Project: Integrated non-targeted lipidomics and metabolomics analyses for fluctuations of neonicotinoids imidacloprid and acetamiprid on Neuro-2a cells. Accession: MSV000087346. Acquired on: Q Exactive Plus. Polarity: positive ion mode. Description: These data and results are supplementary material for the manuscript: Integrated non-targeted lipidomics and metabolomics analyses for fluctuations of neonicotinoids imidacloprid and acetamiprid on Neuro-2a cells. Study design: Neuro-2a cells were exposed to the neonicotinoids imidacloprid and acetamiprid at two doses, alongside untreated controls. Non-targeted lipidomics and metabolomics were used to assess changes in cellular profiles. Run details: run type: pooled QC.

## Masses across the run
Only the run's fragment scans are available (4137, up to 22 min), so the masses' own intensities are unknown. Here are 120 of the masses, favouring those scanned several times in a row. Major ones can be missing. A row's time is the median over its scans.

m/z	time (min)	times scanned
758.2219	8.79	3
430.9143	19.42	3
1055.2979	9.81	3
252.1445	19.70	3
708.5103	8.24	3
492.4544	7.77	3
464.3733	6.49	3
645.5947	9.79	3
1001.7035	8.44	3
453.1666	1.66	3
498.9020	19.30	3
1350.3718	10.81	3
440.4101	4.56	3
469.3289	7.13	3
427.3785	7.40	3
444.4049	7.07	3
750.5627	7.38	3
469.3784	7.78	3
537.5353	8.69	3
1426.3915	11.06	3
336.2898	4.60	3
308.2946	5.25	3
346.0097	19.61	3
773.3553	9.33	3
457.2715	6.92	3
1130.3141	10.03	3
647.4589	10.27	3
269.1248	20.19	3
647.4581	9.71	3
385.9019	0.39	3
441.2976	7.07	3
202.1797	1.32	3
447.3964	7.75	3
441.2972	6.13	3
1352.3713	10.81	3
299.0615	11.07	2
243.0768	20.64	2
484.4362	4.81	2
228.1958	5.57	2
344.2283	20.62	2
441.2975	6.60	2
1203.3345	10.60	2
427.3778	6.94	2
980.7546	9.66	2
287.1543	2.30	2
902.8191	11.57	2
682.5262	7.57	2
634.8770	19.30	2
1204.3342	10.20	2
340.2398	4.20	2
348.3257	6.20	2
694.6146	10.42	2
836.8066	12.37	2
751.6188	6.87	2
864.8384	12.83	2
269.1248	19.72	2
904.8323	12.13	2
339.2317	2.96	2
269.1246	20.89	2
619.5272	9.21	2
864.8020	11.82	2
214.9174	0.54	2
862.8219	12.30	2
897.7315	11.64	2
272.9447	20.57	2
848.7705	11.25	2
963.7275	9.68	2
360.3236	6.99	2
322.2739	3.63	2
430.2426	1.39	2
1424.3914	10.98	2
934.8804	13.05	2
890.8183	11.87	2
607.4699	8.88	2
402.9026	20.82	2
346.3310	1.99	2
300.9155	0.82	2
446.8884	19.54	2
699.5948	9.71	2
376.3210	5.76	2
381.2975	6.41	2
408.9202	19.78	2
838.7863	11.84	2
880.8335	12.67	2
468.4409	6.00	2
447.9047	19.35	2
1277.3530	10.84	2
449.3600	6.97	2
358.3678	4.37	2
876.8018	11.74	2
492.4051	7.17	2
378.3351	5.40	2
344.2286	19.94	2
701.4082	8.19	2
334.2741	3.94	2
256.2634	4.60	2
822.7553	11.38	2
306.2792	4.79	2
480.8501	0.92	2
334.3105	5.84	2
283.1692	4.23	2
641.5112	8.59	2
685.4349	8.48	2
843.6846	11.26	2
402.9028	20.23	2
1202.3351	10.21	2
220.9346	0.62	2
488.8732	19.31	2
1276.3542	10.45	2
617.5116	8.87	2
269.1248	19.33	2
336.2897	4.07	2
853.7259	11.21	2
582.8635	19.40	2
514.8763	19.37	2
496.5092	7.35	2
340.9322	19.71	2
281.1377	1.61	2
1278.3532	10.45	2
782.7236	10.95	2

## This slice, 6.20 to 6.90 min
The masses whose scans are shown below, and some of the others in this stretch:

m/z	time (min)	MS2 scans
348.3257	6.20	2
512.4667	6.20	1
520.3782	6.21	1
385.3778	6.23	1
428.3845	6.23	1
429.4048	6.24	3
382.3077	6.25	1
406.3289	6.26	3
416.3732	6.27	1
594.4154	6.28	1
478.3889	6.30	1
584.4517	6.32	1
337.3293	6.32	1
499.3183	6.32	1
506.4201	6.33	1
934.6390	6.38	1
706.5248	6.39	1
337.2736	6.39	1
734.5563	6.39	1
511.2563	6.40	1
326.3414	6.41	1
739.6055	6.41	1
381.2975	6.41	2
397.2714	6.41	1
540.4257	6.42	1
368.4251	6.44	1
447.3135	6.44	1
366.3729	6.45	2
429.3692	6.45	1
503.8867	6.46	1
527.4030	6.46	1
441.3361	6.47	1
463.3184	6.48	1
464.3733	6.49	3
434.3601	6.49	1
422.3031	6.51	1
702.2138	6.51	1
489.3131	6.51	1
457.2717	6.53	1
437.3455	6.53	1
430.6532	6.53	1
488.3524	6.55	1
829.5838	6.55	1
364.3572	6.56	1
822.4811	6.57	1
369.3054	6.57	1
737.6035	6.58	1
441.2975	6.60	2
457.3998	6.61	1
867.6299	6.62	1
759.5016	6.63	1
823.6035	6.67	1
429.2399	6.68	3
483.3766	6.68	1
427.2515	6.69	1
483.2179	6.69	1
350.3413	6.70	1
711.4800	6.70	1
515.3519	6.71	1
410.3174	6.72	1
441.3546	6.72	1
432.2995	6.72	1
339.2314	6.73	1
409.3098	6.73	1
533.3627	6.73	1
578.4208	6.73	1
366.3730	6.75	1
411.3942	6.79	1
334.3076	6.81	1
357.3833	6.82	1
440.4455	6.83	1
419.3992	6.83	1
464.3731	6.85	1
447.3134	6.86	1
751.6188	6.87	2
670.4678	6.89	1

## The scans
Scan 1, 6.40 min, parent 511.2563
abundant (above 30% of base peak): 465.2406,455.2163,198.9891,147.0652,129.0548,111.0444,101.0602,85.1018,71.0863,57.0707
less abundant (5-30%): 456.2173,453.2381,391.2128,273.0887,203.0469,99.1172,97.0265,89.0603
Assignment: Fragments with one fitting formula: 129.0548 C6H9O3+, 111.0444 C6H7O2+, 101.0602 C5H9O2+, 99.1172 C7H15+, 89.0603 C4H9O2+, 85.1018 C6H13+, 71.0863 C5H11+, 57.0707 C4H9+. Possible markers: 89.0603 (polyethylene glycol unit).

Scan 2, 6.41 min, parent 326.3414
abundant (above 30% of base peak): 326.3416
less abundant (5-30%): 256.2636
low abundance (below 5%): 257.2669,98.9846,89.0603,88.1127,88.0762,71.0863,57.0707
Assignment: Ion C21H44NO+, likely [M+H]+ of C21H43NO; structure open. Confidence 0.97. Class: Fatty Acyls.
Chance of each structure for C21H43NO [M+H]+:
amylamine-C16:0, CCCCCCCCCCCCCCCC(=O)NCCCCC, p=16%
N-(3-methylbutyl)hexadecanamide, CCCCCCCCCCCCCCCC(=O)NCCC(C)C, p=10%
CCCCCCCCCCCCCCCC(=O)NCC(C)CC (in silico), p=6%
none of these, p=68%
Annotated peaks:
326.3416 precursor
256.2636 C16H34NO+ loss of C5H10
88.0762 C4H10NO+
71.0863 C5H11+
57.0707 C4H9+

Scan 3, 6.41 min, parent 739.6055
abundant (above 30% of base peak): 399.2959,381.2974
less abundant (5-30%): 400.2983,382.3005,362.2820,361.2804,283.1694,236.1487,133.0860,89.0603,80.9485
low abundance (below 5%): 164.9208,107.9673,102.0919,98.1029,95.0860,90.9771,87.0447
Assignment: The ion is C42H84NaO8+.

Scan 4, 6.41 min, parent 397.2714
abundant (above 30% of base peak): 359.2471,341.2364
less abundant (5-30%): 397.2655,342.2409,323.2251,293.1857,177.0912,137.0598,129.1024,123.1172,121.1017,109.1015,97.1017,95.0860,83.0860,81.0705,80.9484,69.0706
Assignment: Fragments with one fitting formula: 129.1024 C6H13N2O+, 121.1017 C9H13+, 109.1015 C8H13+, 97.1017 C7H13+, 95.0860 C7H11+, 83.0860 C6H11+, 81.0705 C6H9+, 69.0706 C5H9+.

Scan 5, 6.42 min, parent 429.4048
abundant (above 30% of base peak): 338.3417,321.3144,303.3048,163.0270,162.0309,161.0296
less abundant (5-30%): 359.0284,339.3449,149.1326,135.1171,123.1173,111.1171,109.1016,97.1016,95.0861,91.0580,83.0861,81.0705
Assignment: Ion formula probably C25H53N2O3+. This scan alone may not settle the call. Confidence 0.74.
Annotated peaks:
338.3417 C22H44NO+ loss of C3H9NO2
303.3048 C22H39+
149.1326 C11H17+
135.1171 C10H15+
111.1171 C8H15+
109.1016 C8H13+
97.1016 C7H13+
95.0861 C7H11+
83.0861 C6H11+
81.0705 C6H9+

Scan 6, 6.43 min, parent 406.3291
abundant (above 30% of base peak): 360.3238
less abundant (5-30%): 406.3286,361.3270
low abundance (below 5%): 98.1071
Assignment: Ion C23H45NNaO3+, likely [M+Na]+ of C23H45NO3; structure open. Confidence 0.72.
Chance of each structure for C23H45NO3 [M+Na]+:
Serinolamide A, CCCCCCCCCCCCCC=CCCC(=O)N(C)C(CO)COC, p=26%
11-(dodecanoylamino)undecanoic acid, CCCCCCCCCCCC(=O)NCCCCCCCCCCC(=O)O, p=4%
none of these, p=70%
Annotated peaks:
406.3286 precursor
360.3238 C22H43NNaO+ loss of CH2O2

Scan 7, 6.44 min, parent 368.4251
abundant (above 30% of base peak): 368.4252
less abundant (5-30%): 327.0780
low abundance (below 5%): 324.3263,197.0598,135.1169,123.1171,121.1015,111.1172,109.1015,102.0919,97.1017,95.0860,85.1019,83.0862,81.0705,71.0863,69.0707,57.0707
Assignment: Fragments with one fitting formula: 135.1169 C10H15+, 121.1015 C9H13+, 111.1172 C8H15+, 109.1015 C8H13+, 102.0919 C5H12NO+, 97.1017 C7H13+, 95.0860 C7H11+, 85.1019 C6H13+, 83.0862 C6H11+, 81.0705 C6H9+, 71.0863 C5H11+, 69.0707 C5H9+, 57.0707 C4H9+.

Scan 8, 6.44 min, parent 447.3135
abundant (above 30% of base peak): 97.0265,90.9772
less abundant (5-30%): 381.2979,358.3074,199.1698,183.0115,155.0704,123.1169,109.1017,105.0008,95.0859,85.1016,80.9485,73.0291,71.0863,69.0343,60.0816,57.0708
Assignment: Fragments with one fitting formula: 109.1017 C8H13+, 95.0859 C7H11+, 85.1016 C6H13+, 73.0291 C3H5O2+, 71.0863 C5H11+, 69.0343 C4H5O+, 60.0816 C3H10N+.

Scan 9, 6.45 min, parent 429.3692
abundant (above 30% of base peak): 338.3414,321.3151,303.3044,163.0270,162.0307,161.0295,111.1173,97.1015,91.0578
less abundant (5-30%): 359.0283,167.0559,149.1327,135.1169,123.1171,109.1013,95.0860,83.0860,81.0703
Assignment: Fragments with one fitting formula: 149.1327 C11H17+, 135.1169 C10H15+, 111.1173 C8H15+, 109.1013 C8H13+, 97.1015 C7H13+, 95.0860 C7H11+, 83.0860 C6H11+, 81.0703 C6H9+.

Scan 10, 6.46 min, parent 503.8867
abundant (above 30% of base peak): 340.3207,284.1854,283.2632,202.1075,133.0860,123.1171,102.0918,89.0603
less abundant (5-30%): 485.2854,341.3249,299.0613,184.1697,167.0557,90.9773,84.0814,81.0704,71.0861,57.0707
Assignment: Fragments with one fitting formula: 133.0860 C6H13O3+, 102.0918 C5H12NO+, 89.0603 C4H9O2+, 84.0814 C5H10N+, 81.0704 C6H9+, 71.0861 C5H11+, 57.0707 C4H9+. Possible markers: 133.0860 (polyethylene glycol unit), 89.0603 (polyethylene glycol unit), 84.0814 (lysine or pipecolate immonium).

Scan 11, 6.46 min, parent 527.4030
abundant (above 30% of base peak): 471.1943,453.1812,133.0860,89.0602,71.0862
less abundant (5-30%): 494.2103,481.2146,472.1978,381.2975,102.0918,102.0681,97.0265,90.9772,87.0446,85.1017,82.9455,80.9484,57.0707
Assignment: Fragments with one fitting formula: 102.0918 C5H12NO+, 89.0602 C4H9O2+, 87.0446 C4H7O2+, 85.1017 C6H13+, 71.0862 C5H11+, 57.0707 C4H9+. Possible markers: 89.0602 (polyethylene glycol unit).

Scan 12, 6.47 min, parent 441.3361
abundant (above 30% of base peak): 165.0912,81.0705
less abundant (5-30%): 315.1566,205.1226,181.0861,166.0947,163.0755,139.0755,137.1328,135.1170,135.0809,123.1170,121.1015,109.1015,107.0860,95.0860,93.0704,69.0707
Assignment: Ion C29H45O3+, likely [M+H]+ of C29H44O3; structure open. Confidence 0.79. Class: Prenol lipids.
Chance of each structure for C29H44O3 [M+H]+:
Vatiquinone, CC(C)=CCCC(C)=CCCC(C)=CCCC(C)(O)CCC1=C(C)C(=O)C(C)=C(C)C1=O, p=41%
13'-hydroxy-alpha-tocotrienol, CC(=CCCC(C)=CCCC(C)=CCCC1(C)CCc2c(C)c(O)c(C)c(C)c2O1)CO, p=13%
CC(C)=CCCC(C)=CCCC(C)=CCCC1(C)CCc2c(CO)c(O)c(C)c(C)c2O1, p=6%
none of these, p=40%
Annotated peaks:
205.1226 C13H17O2+
181.0861 C10H13O3+
165.0912 C10H13O2+
163.0755 C10H11O2+
139.0755 C8H11O2+
137.1328 C10H17+
135.1170 C10H15+
135.0809 C9H11O+
121.1015 C9H13+
109.1015 C8H13+
107.0860 C8H11+
95.0860 C7H11+
93.0704 C7H9+
81.0705 C6H9+
69.0707 C5H9+

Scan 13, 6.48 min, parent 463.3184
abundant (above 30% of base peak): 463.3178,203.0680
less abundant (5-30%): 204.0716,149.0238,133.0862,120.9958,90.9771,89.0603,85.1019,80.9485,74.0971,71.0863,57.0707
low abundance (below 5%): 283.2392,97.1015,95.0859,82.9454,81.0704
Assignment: Comes out with scan 12, and together they fit one molecule, C29H44O3, as [M+H]+ there and [M+Na]+ here. That would make the ion C29H44NaO3+.
Annotated peaks:
463.3178 precursor
203.0680 C10H12NaO3+
149.0238 C8H5O3+
95.0859 C7H11+
85.1019 C6H13+
71.0863 C5H11+
57.0707 C4H9+

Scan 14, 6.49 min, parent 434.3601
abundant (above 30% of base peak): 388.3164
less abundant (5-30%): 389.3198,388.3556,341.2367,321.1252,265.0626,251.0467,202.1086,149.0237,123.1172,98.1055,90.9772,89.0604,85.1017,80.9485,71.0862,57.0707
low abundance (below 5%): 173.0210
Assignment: Tentative formulas, best first: C22H48N3O5+ 0.16. Neutral losses: CH2O2 to 388.3556. Fragments with one fitting formula: 89.0604 C4H9O2+, 85.1017 C6H13+, 71.0862 C5H11+, 57.0707 C4H9+.

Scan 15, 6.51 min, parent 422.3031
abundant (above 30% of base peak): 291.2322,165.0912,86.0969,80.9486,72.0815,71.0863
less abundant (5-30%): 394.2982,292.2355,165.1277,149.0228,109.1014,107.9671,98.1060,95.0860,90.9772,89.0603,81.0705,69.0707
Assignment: Tentative formulas, best first: C21H45NO5P+ 0.17. Fragments with one fitting formula: 165.1277 C11H17O+, 109.1014 C8H13+, 95.0860 C7H11+, 89.0603 C4H9O2+, 86.0969 C5H12N+, 81.0705 C6H9+, 72.0815 C4H10N+, 71.0863 C5H11+, 69.0707 C5H9+. Possible markers: 89.0603 (polyethylene glycol unit), 86.0969 (leucine or isoleucine immonium).

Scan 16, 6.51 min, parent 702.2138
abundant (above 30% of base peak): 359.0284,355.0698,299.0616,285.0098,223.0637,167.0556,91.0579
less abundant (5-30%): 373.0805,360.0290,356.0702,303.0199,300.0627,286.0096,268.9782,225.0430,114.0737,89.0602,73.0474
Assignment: Likely siloxane background ion. Confidence 0.95.

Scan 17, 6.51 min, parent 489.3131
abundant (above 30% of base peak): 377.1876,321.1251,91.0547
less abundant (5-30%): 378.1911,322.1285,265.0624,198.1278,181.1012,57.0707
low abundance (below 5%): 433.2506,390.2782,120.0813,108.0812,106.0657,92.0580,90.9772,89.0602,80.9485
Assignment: Ion C29H46O4P+, likely [M+H]+ of C29H45O4P; structure open. This scan alone may not settle the call. Confidence 0.79.
Annotated peaks:
377.1876 C21H30O4P+
321.1251 C17H22O4P+
265.0624 C13H14O4P+
181.1012 C14H13+
91.0547 C7H7+
57.0707 C4H9+

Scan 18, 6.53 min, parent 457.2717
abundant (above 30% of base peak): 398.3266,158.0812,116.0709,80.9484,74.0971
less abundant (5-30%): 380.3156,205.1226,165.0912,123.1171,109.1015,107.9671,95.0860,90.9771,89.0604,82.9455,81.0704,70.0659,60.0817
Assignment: Fragments with one fitting formula: 116.0709 C5H10NO2+, 109.1015 C8H13+, 95.0860 C7H11+, 89.0604 C4H9O2+, 81.0704 C6H9+, 74.0971 C4H12N+, 70.0659 C4H8N+. Possible markers: 70.0659 (proline immonium).

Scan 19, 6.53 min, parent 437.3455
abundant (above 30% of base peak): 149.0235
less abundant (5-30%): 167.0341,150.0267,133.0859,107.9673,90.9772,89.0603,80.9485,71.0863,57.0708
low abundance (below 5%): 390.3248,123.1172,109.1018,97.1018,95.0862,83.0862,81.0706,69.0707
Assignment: Fragments with one fitting formula: 89.0603 C4H9O2+, 71.0863 C5H11+.

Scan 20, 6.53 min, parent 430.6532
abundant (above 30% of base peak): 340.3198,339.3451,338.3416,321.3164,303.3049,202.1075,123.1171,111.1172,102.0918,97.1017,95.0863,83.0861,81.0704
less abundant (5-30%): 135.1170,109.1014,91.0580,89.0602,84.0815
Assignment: Fragments with one fitting formula: 135.1170 C10H15+, 111.1172 C8H15+, 109.1014 C8H13+, 102.0918 C5H12NO+, 97.1017 C7H13+, 95.0863 C7H11+, 89.0602 C4H9O2+, 84.0815 C5H10N+, 83.0861 C6H11+, 81.0704 C6H9+. Possible markers: 89.0602 (polyethylene glycol unit), 84.0815 (lysine or pipecolate immonium).

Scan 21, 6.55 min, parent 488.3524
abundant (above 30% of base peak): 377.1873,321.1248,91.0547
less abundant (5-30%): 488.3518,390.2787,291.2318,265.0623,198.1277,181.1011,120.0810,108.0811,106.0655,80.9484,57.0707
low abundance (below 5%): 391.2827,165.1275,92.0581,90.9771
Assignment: Fragments with one fitting formula: 120.0810 C8H10N+, 108.0811 C7H10N+, 106.0655 C7H8N+, 91.0547 C7H7+, 57.0707 C4H9+. Possible markers: 91.0547 (benzyl or tropylium).

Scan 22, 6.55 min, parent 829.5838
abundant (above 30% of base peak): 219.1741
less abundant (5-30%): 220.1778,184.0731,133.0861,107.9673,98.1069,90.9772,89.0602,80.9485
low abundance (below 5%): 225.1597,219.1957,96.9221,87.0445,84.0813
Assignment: Fragments with one fitting formula: 133.0861 C6H13O3+, 89.0602 C4H9O2+.

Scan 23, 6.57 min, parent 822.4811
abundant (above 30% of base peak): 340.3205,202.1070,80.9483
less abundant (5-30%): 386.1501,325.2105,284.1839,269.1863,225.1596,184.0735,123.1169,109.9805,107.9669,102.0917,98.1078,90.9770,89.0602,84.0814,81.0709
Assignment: Fragments with one fitting formula: 102.0917 C5H12NO+, 89.0602 C4H9O2+, 84.0814 C5H10N+.

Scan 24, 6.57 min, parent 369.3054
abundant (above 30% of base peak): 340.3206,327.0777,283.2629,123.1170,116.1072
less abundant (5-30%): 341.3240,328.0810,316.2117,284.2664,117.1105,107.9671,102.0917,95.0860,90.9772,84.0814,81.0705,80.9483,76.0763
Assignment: Fragments with one fitting formula: 116.1072 C6H14NO+, 102.0917 C5H12NO+, 95.0860 C7H11+, 84.0814 C5H10N+, 81.0705 C6H9+, 76.0763 C3H10NO+.

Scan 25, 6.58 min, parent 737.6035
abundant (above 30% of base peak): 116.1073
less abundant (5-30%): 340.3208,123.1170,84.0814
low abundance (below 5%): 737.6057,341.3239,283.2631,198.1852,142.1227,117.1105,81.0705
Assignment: Tentative formulas, best first: C43H81N2O7+ 0.74. If C43H81N2O7+: fragment formulas: 340.3208 C21H42NO2+, 142.1227 C8H16NO+, 116.1073 C6H14NO+, 84.0814 C5H10N+.

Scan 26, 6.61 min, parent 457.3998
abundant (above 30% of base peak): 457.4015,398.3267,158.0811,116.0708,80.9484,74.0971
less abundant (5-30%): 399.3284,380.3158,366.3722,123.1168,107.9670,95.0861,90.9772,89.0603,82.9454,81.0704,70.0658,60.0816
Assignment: Tentative formulas, best first: C26H53N2O4+ 0.30. Neutral losses: C3H9N to 398.3267. Fragments with one fitting formula: 116.0708 C5H10NO2+, 95.0861 C7H11+, 89.0603 C4H9O2+, 81.0704 C6H9+, 74.0971 C4H12N+, 70.0658 C4H8N+, 60.0816 C3H10N+. Possible markers: 70.0658 (proline immonium).

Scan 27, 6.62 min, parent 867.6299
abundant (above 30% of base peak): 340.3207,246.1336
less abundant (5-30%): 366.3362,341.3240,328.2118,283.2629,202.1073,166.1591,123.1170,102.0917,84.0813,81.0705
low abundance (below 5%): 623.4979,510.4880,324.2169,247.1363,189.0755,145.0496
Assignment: Fragments with one fitting formula: 166.1591 C11H20N+, 102.0917 C5H12NO+, 84.0813 C5H10N+, 81.0705 C6H9+.

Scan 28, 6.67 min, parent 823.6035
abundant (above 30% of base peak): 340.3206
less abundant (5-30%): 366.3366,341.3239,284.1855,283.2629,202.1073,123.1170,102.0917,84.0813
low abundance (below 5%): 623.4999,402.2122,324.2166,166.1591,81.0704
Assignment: Fragments with one fitting formula: 102.0917 C5H12NO+, 84.0813 C5H10N+.

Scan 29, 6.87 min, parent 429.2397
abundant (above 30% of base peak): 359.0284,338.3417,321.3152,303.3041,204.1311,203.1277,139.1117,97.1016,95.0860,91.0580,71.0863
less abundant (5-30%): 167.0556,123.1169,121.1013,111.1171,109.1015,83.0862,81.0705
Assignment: Fragments with one fitting formula: 121.1013 C9H13+, 111.1171 C8H15+, 109.1015 C8H13+, 97.1016 C7H13+, 95.0860 C7H11+, 83.0862 C6H11+, 81.0705 C6H9+, 71.0863 C5H11+.

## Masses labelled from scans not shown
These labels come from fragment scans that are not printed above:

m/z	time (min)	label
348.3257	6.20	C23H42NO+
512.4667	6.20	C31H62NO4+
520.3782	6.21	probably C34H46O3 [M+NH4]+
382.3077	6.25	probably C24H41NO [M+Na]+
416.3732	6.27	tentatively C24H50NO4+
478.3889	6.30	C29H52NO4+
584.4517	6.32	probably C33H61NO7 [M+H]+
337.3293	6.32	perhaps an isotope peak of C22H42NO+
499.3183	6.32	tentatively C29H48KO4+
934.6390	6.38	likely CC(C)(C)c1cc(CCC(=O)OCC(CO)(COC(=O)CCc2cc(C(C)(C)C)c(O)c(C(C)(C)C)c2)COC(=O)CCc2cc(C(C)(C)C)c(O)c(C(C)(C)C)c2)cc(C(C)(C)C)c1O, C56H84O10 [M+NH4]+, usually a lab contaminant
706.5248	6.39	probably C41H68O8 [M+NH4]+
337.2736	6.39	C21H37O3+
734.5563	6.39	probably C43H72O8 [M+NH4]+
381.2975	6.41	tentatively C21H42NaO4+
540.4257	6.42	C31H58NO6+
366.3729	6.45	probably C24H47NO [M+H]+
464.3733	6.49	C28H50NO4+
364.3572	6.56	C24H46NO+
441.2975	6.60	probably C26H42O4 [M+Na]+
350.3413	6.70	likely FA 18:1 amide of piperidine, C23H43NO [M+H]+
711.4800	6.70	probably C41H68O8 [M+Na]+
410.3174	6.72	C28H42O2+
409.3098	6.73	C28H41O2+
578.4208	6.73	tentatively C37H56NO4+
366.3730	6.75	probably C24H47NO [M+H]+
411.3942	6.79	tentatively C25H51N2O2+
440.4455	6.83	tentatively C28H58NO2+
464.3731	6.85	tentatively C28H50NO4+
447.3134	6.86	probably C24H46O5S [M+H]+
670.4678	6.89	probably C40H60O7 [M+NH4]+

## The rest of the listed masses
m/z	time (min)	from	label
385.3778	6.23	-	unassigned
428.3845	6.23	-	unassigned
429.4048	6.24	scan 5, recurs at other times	tentatively C25H53N2O3+ (perhaps background, or a peak's tail)
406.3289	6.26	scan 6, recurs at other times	probably C23H45NO3 [M+Na]+ (perhaps background, or a peak's tail)
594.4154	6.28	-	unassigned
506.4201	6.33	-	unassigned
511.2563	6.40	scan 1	unassigned
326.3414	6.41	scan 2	probably C21H43NO [M+H]+
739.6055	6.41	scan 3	probably C42H84NaO8+
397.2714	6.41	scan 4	unassigned
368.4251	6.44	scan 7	unassigned
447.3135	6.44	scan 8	unassigned
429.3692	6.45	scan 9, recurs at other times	unassigned (perhaps background, or a peak's tail)
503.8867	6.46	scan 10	unassigned
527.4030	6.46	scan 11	unassigned
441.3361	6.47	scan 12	probably C29H44O3 [M+H]+
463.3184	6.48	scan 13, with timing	probably [M+Na]+ of the molecule that gives 441.3361 (C29H44O3)
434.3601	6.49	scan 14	unassigned
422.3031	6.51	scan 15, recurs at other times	unassigned (perhaps background, or a peak's tail)
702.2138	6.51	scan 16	probably a siloxane background ion
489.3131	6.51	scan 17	probably C29H45O4P [M+H]+
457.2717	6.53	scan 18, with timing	probably [M+K]+ of the molecule that gives 441.2975 (C26H42O4)
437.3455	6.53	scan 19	unassigned
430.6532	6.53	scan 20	unassigned
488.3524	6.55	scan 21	unassigned
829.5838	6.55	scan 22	unassigned
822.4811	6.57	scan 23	unassigned
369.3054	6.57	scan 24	unassigned
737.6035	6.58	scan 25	unassigned
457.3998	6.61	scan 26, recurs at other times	unassigned (perhaps background, or a peak's tail)
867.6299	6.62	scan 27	unassigned
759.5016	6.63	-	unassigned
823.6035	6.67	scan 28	unassigned
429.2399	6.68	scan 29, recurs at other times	unassigned (perhaps background, or a peak's tail)
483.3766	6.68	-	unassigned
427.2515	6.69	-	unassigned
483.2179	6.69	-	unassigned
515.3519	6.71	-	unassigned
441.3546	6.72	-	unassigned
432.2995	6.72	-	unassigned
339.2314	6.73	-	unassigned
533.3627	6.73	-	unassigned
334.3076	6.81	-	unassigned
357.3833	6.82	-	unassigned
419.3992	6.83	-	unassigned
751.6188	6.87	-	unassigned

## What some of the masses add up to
- At 6.47 min, 2 masses probably come from one molecule, C29H44O3: 441.3361 [M+H]+ and 463.3184 [M+Na]+.
- At 6.60 min, 2 masses probably come from one molecule, C26H42O4: 441.2975 [M+Na]+ and 457.2717 [M+K]+.